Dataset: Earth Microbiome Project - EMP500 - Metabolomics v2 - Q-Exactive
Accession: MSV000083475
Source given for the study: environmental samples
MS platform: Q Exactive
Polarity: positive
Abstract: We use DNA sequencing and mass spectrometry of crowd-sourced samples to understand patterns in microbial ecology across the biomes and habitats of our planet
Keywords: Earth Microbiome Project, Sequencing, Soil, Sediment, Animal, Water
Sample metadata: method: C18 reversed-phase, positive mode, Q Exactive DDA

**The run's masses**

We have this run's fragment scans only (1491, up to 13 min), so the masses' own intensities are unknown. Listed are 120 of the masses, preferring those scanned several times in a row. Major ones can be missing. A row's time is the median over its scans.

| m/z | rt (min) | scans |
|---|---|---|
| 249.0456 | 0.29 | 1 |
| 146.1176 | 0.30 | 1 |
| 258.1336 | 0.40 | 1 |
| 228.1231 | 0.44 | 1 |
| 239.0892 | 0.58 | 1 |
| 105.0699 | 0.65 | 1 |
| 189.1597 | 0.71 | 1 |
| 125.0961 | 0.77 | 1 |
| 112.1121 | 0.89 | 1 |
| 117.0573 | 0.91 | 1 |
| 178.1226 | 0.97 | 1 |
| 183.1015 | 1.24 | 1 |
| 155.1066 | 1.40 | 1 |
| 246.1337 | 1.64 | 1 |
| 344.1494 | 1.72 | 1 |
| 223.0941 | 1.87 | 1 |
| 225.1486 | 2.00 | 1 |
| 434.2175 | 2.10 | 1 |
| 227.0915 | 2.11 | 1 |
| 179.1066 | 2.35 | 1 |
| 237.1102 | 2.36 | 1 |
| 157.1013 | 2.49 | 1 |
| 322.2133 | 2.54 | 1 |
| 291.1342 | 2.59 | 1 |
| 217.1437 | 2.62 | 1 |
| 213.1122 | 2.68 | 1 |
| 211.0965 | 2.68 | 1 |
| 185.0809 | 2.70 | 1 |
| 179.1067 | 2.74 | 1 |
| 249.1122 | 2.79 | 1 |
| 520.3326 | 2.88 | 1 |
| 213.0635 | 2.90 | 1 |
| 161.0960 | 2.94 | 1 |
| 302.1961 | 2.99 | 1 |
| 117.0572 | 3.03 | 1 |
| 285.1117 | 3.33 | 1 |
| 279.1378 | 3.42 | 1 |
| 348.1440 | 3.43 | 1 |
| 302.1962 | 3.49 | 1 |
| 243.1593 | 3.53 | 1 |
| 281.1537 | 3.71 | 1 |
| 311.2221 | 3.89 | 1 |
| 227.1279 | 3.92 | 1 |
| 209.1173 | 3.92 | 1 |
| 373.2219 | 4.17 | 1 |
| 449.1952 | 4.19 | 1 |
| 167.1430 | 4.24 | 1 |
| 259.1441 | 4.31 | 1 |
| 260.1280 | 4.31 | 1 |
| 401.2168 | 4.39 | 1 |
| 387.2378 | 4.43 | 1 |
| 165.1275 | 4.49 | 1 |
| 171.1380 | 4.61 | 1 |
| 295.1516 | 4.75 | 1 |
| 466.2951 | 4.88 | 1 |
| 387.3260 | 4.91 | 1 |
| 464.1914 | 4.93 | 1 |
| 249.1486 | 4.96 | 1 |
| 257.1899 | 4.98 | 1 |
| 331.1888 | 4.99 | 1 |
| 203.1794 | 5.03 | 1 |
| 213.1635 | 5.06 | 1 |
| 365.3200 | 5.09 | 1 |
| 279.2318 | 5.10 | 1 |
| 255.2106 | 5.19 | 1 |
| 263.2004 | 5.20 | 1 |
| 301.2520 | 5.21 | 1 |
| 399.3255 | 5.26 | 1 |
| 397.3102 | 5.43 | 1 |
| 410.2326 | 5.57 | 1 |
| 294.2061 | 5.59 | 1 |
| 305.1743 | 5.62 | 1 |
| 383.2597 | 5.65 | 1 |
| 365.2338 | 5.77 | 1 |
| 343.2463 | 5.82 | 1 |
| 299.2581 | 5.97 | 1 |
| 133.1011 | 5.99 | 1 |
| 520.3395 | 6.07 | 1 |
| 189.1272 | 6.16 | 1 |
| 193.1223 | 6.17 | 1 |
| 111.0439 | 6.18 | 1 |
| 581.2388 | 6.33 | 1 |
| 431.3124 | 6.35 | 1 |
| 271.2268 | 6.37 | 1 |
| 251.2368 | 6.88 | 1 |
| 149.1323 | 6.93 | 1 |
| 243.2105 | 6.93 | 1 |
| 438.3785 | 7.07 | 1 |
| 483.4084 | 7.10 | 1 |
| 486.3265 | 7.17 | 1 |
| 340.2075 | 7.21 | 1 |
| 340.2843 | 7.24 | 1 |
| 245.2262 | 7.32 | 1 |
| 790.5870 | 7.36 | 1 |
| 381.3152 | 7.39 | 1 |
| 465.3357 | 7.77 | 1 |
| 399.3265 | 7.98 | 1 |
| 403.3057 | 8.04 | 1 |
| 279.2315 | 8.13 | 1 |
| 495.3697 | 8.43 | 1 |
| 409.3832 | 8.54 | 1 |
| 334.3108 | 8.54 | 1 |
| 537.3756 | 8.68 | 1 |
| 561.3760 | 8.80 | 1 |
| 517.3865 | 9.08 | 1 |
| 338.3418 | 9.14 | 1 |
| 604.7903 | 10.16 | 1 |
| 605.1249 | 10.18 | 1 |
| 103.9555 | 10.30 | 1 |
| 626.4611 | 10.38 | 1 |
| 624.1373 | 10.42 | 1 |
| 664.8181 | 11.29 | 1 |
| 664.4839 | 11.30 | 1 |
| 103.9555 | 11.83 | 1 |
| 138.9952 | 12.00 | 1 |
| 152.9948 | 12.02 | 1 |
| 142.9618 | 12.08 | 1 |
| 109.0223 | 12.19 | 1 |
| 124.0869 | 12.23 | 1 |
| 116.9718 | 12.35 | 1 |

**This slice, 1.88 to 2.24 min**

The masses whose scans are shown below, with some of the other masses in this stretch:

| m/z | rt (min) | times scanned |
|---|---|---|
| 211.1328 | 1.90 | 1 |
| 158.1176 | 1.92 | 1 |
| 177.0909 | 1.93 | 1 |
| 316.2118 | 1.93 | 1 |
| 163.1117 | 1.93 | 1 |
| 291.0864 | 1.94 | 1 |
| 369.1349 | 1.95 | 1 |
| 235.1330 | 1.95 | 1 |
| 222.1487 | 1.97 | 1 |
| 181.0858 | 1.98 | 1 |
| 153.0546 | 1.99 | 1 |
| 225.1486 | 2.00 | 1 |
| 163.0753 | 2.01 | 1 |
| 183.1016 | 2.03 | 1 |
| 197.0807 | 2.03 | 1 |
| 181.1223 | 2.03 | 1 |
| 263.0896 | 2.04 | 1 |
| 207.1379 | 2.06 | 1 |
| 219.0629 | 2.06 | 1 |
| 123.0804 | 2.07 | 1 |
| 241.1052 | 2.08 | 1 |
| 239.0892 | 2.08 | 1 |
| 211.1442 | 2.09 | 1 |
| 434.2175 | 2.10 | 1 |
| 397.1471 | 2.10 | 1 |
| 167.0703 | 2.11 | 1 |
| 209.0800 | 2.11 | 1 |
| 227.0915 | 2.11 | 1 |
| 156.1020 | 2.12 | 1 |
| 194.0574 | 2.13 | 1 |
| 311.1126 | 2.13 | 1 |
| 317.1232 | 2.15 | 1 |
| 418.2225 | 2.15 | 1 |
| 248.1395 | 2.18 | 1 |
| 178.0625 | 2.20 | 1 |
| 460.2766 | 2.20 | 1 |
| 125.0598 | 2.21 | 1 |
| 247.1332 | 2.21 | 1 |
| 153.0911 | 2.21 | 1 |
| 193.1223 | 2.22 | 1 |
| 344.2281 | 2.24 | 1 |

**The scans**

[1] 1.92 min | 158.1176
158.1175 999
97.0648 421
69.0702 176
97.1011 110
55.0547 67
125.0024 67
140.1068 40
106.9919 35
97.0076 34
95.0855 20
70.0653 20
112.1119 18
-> Composition C8H16NO2+; not identified further.
Fragment ions:
  55.0547 C4H7+ (loss of C4H9NO2)
  69.0702 C5H9+ (loss of C3H7NO2)
  70.0653 C4H8N+ (loss of C4H8O2)
  95.0855 C7H11+ (loss of CH5NO2)
  97.0648 C6H9O+ (loss of C2H7NO)
  97.1011 C7H13+ (loss of CH3NO2)
  112.1119 C7H14N+ (loss of CH2O2)
  140.1068 C8H14NO+ (loss of H2O)
  158.1175 precursor

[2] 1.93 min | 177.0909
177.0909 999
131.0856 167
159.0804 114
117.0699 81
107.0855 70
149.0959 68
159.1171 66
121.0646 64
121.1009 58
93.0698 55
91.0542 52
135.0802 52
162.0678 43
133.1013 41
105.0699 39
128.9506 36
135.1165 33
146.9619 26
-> Composition C11H13O2+; not identified further.
Fragment ions:
  91.0542 C7H7+ (loss of C4H6O2)
  93.0698 C7H9+ (loss of C4H4O2)
  105.0699 C8H9+ (loss of C3H4O2)
  107.0855 C8H11+ (loss of C3H2O2)
  117.0699 C9H9+ (loss of C2H4O2)
  121.0646 C8H9O+ (loss of C3H4O)
  131.0856 C10H11+ (loss of CH2O2)
  133.1013 C10H13+ (loss of CO2)
  135.0802 C9H11O+ (loss of C2H2O)
  149.0959 C10H13O+ (loss of CO)
  159.0804 C11H11O+ (loss of H2O)
  162.0678 C10H10O2+•
  177.0909 precursor

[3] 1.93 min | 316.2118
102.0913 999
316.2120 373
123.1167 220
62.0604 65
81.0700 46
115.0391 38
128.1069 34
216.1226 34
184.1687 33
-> C16H30NO5+; most likely C16H29NO5 as [M+H]+. No structure assigned. Class: Fatty Acyls.
Fragment ions:
  62.0604 C2H8NO+
  81.0700 C6H9+
  102.0913 C5H12NO+
  123.1167 C9H15+ (loss of C7H15NO5)
  316.2120 precursor
Ranked candidates for C16H29NO5 [M+H]+:
  COC(=O)CCC(=O)OCCN1C(C)(C)CC(O)CC1(C)C, p=0.11
  CC1(C)CC(OC(=O)CCCC(=O)O)CC(C)(C)N1CCO (in silico), p=0.03
  COC(=O)CCC(=O)OC1CC(C)(C)N(CCO)C(C)(C)C1 (in silico), p=0.03
  other, p=0.83

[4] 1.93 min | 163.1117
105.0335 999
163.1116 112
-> Composition C11H15O+; not identified further.
Fragment ions:
  105.0335 C7H5O+ (loss of C4H10)
  163.1116 precursor

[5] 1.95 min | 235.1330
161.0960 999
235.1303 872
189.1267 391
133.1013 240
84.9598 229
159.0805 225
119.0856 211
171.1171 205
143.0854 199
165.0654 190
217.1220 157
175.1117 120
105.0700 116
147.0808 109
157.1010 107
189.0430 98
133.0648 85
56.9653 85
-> Losses from the precursor: H2O to 217.1220, CH2O2 to 189.1267, C2H4O2 to 175.1117, CH2O2 + H2O to 171.1171. By mass alone: 171.1171 C13H15+, 165.0654 C8H9N2O2+, 157.1010 C12H13+, 143.0854 C11H11+, 133.1013 C10H13+, 119.0856 C9H11+, 105.0700 C8H9+. Formula: undetermined. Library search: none.

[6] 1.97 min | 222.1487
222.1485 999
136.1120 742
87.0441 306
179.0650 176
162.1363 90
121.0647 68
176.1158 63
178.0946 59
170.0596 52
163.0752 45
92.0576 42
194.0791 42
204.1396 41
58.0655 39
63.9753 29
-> Composition C13H20NO2+; not identified further. This scan alone may not settle the call.
Fragment ions:
  58.0655 C3H8N+ (loss of C10H12O2)
  87.0441 C4H7O2+ (loss of C9H13N)
  121.0647 C8H9O+ (loss of C5H11NO)
  136.1120 C9H14N+ (loss of C4H6O2)
  163.0752 C10H11O2+ (loss of C3H9N)
  222.1485 precursor

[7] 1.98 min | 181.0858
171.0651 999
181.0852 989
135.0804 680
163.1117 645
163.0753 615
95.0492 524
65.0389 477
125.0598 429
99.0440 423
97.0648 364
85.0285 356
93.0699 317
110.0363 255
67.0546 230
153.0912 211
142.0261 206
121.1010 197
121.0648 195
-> Composition C10H13O3+; not identified further.
Fragment ions:
  65.0389 C5H5+ (loss of C5H8O3)
  67.0546 C5H7+ (loss of C5H6O3)
  85.0285 C4H5O2+ (loss of C6H8O)
  93.0699 C7H9+ (loss of C3H4O3)
  95.0492 C6H7O+ (loss of C4H6O2)
  97.0648 C6H9O+ (loss of C4H4O2)
  99.0440 C5H7O2+ (loss of C5H6O)
  110.0363 C6H6O2+•
  121.0648 C8H9O+ (loss of C2H4O2)
  125.0598 C7H9O2+ (loss of C3H4O)
  135.0804 C9H11O+ (loss of CH2O2)
  153.0912 C9H13O2+ (loss of CO)
  163.0753 C10H11O2+ (loss of H2O)
  181.0852 precursor

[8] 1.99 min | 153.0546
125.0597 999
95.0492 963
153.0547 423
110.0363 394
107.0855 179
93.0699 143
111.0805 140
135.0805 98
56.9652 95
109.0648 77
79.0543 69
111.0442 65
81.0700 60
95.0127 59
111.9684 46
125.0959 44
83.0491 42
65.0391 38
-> Composition C8H9O3+; not identified further.
Fragment ions:
  79.0543 C6H7+ (loss of C2H2O3)
  81.0700 C6H9+ (loss of C2O3)
  83.0491 C5H7O+ (loss of C3H2O2)
  95.0127 C5H3O2+ (loss of C3H6O)
  95.0492 C6H7O+ (loss of C2H2O2)
  109.0648 C7H9O+ (loss of CO2)
  110.0363 C6H6O2+•
  111.0442 C6H7O2+ (loss of C2H2O)
  125.0597 C7H9O2+ (loss of CO)
  153.0547 precursor

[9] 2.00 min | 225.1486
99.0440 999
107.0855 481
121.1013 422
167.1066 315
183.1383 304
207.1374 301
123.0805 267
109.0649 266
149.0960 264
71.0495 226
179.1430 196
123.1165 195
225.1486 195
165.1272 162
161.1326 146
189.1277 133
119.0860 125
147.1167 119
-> Composition C13H21O3+; not identified further.
Fragment ions:
  71.0495 C4H7O+ (loss of C9H14O2)
  99.0440 C5H7O2+ (loss of C8H14O)
  107.0855 C8H11+ (loss of C5H10O3)
  109.0649 C7H9O+ (loss of C6H12O2)
  119.0860 C9H11+ (loss of C4H10O3)
  123.0805 C8H11O+ (loss of C5H10O2)
  123.1165 C9H15+ (loss of C4H6O3)
  147.1167 C11H15+ (loss of C2H6O3)
  149.0960 C10H13O+ (loss of C3H8O2)
  161.1326 C12H17+ (loss of CH2O2 + H2O)
  165.1272 C11H17O+ (loss of C2H4O2)
  167.1066 C10H15O2+ (loss of C3H6O)
  179.1430 C12H19O+ (loss of CH2O2)
  183.1383 C11H19O2+ (loss of C2H2O)
  189.1277 C13H17O+ (loss of 2 H2O)
  207.1374 C13H19O2+ (loss of H2O)
  225.1486 precursor

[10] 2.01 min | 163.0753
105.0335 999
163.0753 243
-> Composition C10H11O2+; not identified further.
Fragment ions:
  105.0335 C7H5O+ (loss of C3H6O)
  163.0753 precursor

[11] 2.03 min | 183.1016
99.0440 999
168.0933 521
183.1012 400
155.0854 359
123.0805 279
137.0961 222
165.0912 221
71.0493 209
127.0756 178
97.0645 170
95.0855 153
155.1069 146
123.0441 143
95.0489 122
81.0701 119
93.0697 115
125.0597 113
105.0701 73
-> C10H15O3+; most likely C10H14O3 as [M+H]+. No structure assigned.
Fragment ions:
  71.0493 C4H7O+ (loss of C6H8O2)
  81.0701 C6H9+ (loss of C4H6O3)
  93.0697 C7H9+ (loss of C3H6O3)
  95.0489 C6H7O+ (loss of C4H8O2)
  95.0855 C7H11+ (loss of C3H4O3)
  97.0645 C6H9O+ (loss of C4H6O2)
  99.0440 C5H7O2+ (loss of C5H8O)
  105.0701 C8H9+ (loss of C2H6O3)
  123.0441 C7H7O2+ (loss of C3H8O)
  123.0805 C8H11O+ (loss of C2H4O2)
  125.0597 C7H9O2+ (loss of C3H6O)
  127.0756 C7H11O2+ (loss of C3H4O)
  137.0961 C9H13O+ (loss of CH2O2)
  155.1069 C9H15O2+ (loss of CO)
  165.0912 C10H13O2+ (loss of H2O)
  183.1012 precursor

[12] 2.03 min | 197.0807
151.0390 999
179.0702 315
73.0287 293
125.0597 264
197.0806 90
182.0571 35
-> [M+H]+ of C10H12O4; best candidate, uncertain: beta-Hydroxypropiovanillone, COc1cc(C(=O)CCO)ccc1O.
Fragment ions:
  73.0287 C3H5O2+ (loss of C7H8O2)
  125.0597 C7H9O2+ (loss of C3H4O2)
  151.0390 C8H7O3+ (loss of C2H6O)
  179.0702 C10H11O3+ (loss of H2O)
  197.0806 precursor
Ranked candidates for C10H12O4 [M+H]+:
  beta-Hydroxypropiovanillone, COc1cc(C(=O)CCO)ccc1O, p=0.58
  3-hydroxy-1-(3-hydroxy-4-methoxyphenyl)propan-1-one, COc1ccc(C(=O)CCO)cc1O, p=0.03
  other, p=0.39

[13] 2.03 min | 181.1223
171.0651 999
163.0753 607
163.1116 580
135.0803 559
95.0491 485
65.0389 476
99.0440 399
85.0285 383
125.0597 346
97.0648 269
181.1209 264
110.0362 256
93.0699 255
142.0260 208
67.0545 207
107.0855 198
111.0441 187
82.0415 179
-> Composition C11H17O2+; not identified further.
Fragment ions:
  65.0389 C5H5+ (loss of C6H12O2)
  67.0545 C5H7+ (loss of C6H10O2)
  85.0285 C4H5O2+ (loss of C7H12)
  93.0699 C7H9+ (loss of C4H8O2)
  95.0491 C6H7O+ (loss of C5H10O)
  97.0648 C6H9O+ (loss of C5H8O)
  99.0440 C5H7O2+ (loss of C6H10)
  107.0855 C8H11+ (loss of C3H6O2)
  110.0362 C6H6O2+•
  111.0441 C6H7O2+ (loss of C5H10)
  125.0597 C7H9O2+ (loss of C4H8)
  135.0803 C9H11O+ (loss of C2H6O)
  163.1116 C11H15O+ (loss of H2O)
  181.1209 precursor

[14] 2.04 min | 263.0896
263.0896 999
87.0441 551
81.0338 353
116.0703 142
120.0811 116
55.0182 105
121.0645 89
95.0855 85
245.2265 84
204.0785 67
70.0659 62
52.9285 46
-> By mass alone: 121.0645 C8H9O+, 120.0811 C8H10N+, 116.0703 C5H10NO2+, 95.0855 C7H11+, 87.0441 C4H7O2+, 81.0338 C5H5O+, 55.0182 C3H3O+. Often a marker: 120.0811 (phenylalanine immonium); isomers are possible. Formula: undetermined. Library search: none.

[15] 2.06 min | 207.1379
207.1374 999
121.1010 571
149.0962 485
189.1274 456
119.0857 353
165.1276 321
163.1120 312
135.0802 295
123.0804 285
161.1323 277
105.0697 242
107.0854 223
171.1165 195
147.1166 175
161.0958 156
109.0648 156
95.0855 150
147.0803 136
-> Composition C13H19O2+; not identified further.
Fragment ions:
  95.0855 C7H11+ (loss of C6H8O2)
  105.0697 C8H9+ (loss of C5H10O2)
  107.0854 C8H11+ (loss of C5H8O2)
  109.0648 C7H9O+ (loss of C6H10O)
  119.0857 C9H11+ (loss of C4H8O2)
  123.0804 C8H11O+ (loss of C5H8O)
  135.0802 C9H11O+ (loss of C4H8O)
  147.0803 C10H11O+ (loss of C3H8O)
  147.1166 C11H15+ (loss of C2H4O2)
  149.0962 C10H13O+ (loss of C3H6O)
  161.0958 C11H13O+ (loss of C2H6O)
  161.1323 C12H17+ (loss of CH2O2)
  163.1120 C11H15O+ (loss of C2H4O)
  165.1276 C11H17O+ (loss of C2H2O)
  171.1165 C13H15+ (loss of 2 H2O)
  189.1274 C13H17O+ (loss of H2O)
  207.1374 precursor

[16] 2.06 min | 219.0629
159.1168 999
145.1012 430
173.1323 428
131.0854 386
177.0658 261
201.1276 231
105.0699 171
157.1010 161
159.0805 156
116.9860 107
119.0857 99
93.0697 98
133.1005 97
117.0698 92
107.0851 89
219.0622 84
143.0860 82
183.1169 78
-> Appears at about the same time as scan 12, and together they fit one molecule, C10H12O4, as [M+H]+ there and [M+Na]+ here. The ion is then C10H12NaO4+.

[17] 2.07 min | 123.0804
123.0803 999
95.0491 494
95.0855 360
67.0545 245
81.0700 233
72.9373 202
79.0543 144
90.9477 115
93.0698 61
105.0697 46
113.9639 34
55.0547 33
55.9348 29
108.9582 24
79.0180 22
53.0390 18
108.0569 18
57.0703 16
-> Composition C8H11O+; not identified further.
Fragment ions:
  55.0547 C4H7+ (loss of C4H4O)
  67.0545 C5H7+ (loss of C3H4O)
  79.0180 C5H3O+ (loss of C3H8)
  79.0543 C6H7+ (loss of C2H4O)
  81.0700 C6H9+ (loss of C2H2O)
  93.0698 C7H9+ (loss of CH2O)
  95.0491 C6H7O+ (loss of C2H4)
  95.0855 C7H11+ (loss of CO)
  105.0697 C8H9+ (loss of H2O)
  123.0803 precursor

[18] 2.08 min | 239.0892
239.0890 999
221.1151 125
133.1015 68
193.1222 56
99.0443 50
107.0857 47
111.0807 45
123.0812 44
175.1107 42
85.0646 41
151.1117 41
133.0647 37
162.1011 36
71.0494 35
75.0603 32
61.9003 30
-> Best ion formula, uncertain: C10H16NaO5+. Another ion of the same compound would help confirm this.
Fragment ions:
  71.0494 C4H7O+ (loss of C6H9NaO4)
  85.0646 C5H9O+ (loss of C5H7NaO4)
  99.0443 C5H7O2+ (loss of C5H9NaO3)
  107.0857 C8H11+ (loss of C2H5NaO5)
  111.0807 C7H11O+ (loss of C3H5NaO4)
  123.0812 C8H11O+ (loss of C2H5NaO4)
  133.0647 C9H9O+
  239.0890 precursor

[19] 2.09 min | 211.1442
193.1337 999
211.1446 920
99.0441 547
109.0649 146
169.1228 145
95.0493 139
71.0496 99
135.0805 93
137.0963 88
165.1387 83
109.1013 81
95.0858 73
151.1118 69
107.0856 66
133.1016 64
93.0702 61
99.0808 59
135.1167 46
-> C11H19N2O2+; most likely C11H18N2O2 as [M+H]+. No structure assigned.
Fragment ions:
  71.0496 C4H7O+ (loss of C7H12N2O)
  93.0702 C7H9+ (loss of C4H10N2O2)
  95.0493 C6H7O+ (loss of C5H12N2O)
  95.0858 C7H11+ (loss of C4H8N2O2)
  99.0441 C5H7O2+ (loss of C6H12N2)
  99.0808 C6H11O+ (loss of C5H8N2O)
  107.0856 C8H11+ (loss of C3H8N2O2)
  109.0649 C7H9O+ (loss of C4H10N2O)
  109.1013 C8H13+ (loss of C3H6N2O2)
  133.1016 C10H13+ (loss of CH6N2O2)
  135.0805 C9H11O+ (loss of C2H8N2O)
  135.1167 C10H15+ (loss of CH4N2O2)
  137.0963 C9H13O+ (loss of C2H6N2O)
  151.1118 C10H15O+ (loss of CH4N2O)
  165.1387 C10H17N2+ (loss of CH2O2)
  169.1228 C10H17O2+ (loss of CH2N2)
  193.1337 C11H17N2O+ (loss of H2O)
  211.1446 precursor
Ranked candidates for C11H18N2O2 [M+H]+:
  8-(1H-imidazol-5-yl)octanoic acid, O=C(O)CCCCCCCc1cnc[nH]1, p=0.49
  other, p=0.51

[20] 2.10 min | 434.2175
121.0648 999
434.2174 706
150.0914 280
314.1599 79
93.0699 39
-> Tentative formulas, best first: C23H32NO7+, score 0.89. Under C23H32NO7+: assigned ions: 314.1599 C15H24NO6+, 150.0914 C9H12NO+, 121.0648 C8H9O+. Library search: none.

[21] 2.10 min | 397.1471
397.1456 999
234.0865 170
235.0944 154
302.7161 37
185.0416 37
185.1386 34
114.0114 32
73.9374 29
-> [M+Na]+ of C17H26O9; a weak lead is Dihydrosyringin, COc1cc(CCCO)cc(OC)c1OC1OC(CO)C(O)C(O)C1O or something close to it. Class: Organooxygen compounds.
Fragment ions:
  185.0416 C6H10NaO5+
  234.0865 C11H15NaO4+•
  235.0944 C11H16NaO4+ (loss of C6H10O5)
  397.1456 precursor

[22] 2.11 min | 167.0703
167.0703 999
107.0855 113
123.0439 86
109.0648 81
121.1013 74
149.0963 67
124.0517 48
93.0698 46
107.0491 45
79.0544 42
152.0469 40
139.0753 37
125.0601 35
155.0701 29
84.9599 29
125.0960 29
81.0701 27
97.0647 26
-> Composition C9H11O3+; not identified further.
Fragment ions:
  79.0544 C6H7+ (loss of C3H4O3)
  81.0701 C6H9+ (loss of C3H2O3)
  93.0698 C7H9+ (loss of C2H2O3)
  97.0647 C6H9O+ (loss of C3H2O2)
  107.0491 C7H7O+ (loss of C2H4O2)
  109.0648 C7H9O+ (loss of C2H2O2)
  123.0439 C7H7O2+ (loss of C2H4O)
  124.0517 C7H8O2+•
  125.0601 C7H9O2+ (loss of C2H2O)
  139.0753 C8H11O2+ (loss of CO)
  152.0469 C8H8O3+•
  167.0703 precursor

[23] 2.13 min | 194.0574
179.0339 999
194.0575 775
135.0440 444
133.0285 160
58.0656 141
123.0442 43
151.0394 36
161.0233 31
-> Likely calcium adduct ion: CaC4H14N2O4+.

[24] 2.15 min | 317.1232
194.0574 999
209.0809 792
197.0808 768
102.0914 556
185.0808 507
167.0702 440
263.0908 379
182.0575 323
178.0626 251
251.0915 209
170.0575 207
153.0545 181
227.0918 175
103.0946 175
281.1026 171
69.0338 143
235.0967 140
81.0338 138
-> C14H21O8+; most likely C14H20O8 as [M+H]+. No structure assigned.
Fragment ions:
  69.0338 C4H5O+
  81.0338 C5H5O+
  153.0545 C8H9O3+ (loss of C6H12O5)
  167.0702 C9H11O3+ (loss of C5H10O5)
  170.0575 C8H10O4+•
  178.0626 C10H10O3+•
  182.0575 C9H10O4+•
  185.0808 C9H13O4+ (loss of C5H8O4)
  194.0574 C10H10O4+•
  197.0808 C10H13O4+ (loss of C4H8O4)
  209.0809 C11H13O4+ (loss of C3H8O4)
  227.0918 C11H15O5+ (loss of C3H6O3)
  235.0967 C13H15O4+
  251.0915 C13H15O5+
  263.0908 C14H15O5+ (loss of 3 H2O)
  281.1026 C14H17O6+ (loss of 2 H2O)

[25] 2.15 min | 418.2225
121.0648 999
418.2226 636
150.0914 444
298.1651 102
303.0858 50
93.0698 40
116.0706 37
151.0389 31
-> Composition C23H32NO6+; not identified further.
Fragment ions:
  121.0648 C8H9O+
  150.0914 C9H12NO+
  298.1651 C15H24NO5+ (loss of C8H8O)
  303.0858 C16H15O6+ (loss of C7H17N)
  418.2226 precursor

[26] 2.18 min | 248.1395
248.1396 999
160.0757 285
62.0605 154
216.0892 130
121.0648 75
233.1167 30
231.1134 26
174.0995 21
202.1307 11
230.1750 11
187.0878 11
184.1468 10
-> Composition C13H18N3O2+; not identified further.
Fragment ions:
  62.0605 C2H8NO+ (loss of C11H10N2O)
  121.0648 C8H9O+ (loss of C5H9N3O)
  160.0757 C10H10NO+ (loss of C3H8N2O)
  216.0892 C12H12N2O2+•
  231.1134 C13H15N2O2+ (loss of NH3)
  233.1167 C12H15N3O2+•
  248.1396 precursor

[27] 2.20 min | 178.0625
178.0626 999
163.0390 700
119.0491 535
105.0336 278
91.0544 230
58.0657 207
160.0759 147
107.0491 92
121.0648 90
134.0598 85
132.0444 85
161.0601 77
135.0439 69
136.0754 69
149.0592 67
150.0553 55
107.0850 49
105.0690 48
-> Likely calcium adduct ion: CaC4H14N2O3+.

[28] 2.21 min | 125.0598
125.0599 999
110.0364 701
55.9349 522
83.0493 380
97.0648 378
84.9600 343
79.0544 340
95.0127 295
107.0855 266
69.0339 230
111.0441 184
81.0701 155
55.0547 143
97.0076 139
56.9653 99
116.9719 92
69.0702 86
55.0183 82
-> C7H9O2+; most likely C7H8O2 as [M+H]+. No structure assigned.
Fragment ions:
  55.0183 C3H3O+ (loss of C4H6O)
  55.0547 C4H7+ (loss of C3H2O2)
  69.0339 C4H5O+ (loss of C3H4O)
  69.0702 C5H9+ (loss of C2O2)
  79.0544 C6H7+ (loss of CH2O2)
  81.0701 C6H9+ (loss of CO2)
  83.0493 C5H7O+ (loss of C2H2O)
  95.0127 C5H3O2+ (loss of C2H6)
  97.0648 C6H9O+ (loss of CO)
  110.0364 C6H6O2+•
  111.0441 C6H7O2+ (loss of CH2)
  125.0599 precursor
Ranked candidates for C7H8O2 [M+H]+:
  Guaiacol, COc1ccccc1O, p=0.11
  3-methoxyphenol, COc1cccc(O)c1, p=0.05
  4-Methoxyphenol, COc1ccc(O)cc1, p=0.04
  Methylhydroquinone, Cc1cc(O)ccc1O, p=0.03
  other, p=0.77

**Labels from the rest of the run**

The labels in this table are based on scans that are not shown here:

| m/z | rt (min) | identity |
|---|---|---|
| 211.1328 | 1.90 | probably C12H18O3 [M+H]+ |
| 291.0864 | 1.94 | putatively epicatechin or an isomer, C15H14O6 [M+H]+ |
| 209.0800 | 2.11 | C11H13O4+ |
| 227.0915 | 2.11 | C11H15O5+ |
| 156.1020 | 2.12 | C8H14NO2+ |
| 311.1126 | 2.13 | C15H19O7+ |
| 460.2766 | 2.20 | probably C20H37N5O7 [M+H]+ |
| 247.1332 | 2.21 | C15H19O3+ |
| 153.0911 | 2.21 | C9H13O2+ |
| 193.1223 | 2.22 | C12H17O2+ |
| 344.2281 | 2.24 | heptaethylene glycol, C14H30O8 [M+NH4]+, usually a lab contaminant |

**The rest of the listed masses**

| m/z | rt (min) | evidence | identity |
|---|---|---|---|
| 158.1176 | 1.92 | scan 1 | C8H16NO2+ |
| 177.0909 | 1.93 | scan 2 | C11H13O2+ |
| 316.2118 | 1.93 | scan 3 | probably C16H29NO5 [M+H]+ |
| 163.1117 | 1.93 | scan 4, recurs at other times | C11H15O+ (perhaps background, or a peak's tail) |
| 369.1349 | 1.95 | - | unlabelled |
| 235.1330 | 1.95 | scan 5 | unlabelled |
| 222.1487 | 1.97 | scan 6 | probably C13H20NO2+ |
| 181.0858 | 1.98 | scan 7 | C10H13O3+ |
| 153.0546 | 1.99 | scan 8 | C8H9O3+ |
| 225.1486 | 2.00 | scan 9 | C13H21O3+ |
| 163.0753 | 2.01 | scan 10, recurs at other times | C10H11O2+ (perhaps background, or a peak's tail) |
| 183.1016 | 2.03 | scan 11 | probably C10H14O3 [M+H]+ |
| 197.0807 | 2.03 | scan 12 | tentatively beta-Hydroxypropiovanillone, C10H12O4 [M+H]+ |
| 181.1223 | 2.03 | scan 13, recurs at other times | C11H17O2+ (perhaps background, or a peak's tail) |
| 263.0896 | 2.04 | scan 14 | unlabelled |
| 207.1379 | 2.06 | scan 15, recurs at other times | C13H19O2+ (perhaps background, or a peak's tail) |
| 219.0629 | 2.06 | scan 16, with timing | probably [M+Na]+ of the molecule that gives 197.0807 (tentatively beta-Hydroxypropiovanillone) |
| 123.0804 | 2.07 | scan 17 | C8H11O+ |
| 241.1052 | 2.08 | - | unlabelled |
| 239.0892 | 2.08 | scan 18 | tentatively C10H16NaO5+ |
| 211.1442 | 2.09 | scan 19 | probably C11H18N2O2 [M+H]+ |
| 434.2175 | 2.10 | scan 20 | unlabelled |
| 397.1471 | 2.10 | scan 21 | tentatively Dihydrosyringin or an isomer, C17H26O9 [M+Na]+ |
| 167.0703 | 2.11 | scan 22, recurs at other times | C9H11O3+ (perhaps background, or a peak's tail) |
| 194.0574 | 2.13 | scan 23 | probably a calcium adduct ion |
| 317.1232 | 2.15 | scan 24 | probably C14H20O8 [M+H]+ |
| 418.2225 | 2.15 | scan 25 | C23H32NO6+ |
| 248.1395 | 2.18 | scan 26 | C13H18N3O2+ |
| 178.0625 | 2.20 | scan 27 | probably a calcium adduct ion |
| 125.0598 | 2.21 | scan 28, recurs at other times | probably C7H8O2 [M+H]+ (perhaps background, or a peak's tail) |

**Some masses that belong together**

- At 2.03 min, 2 masses probably come from one molecule, tentatively beta-Hydroxypropiovanillone (C10H12O4): 197.0807 [M+H]+ and 219.0629 [M+Na]+.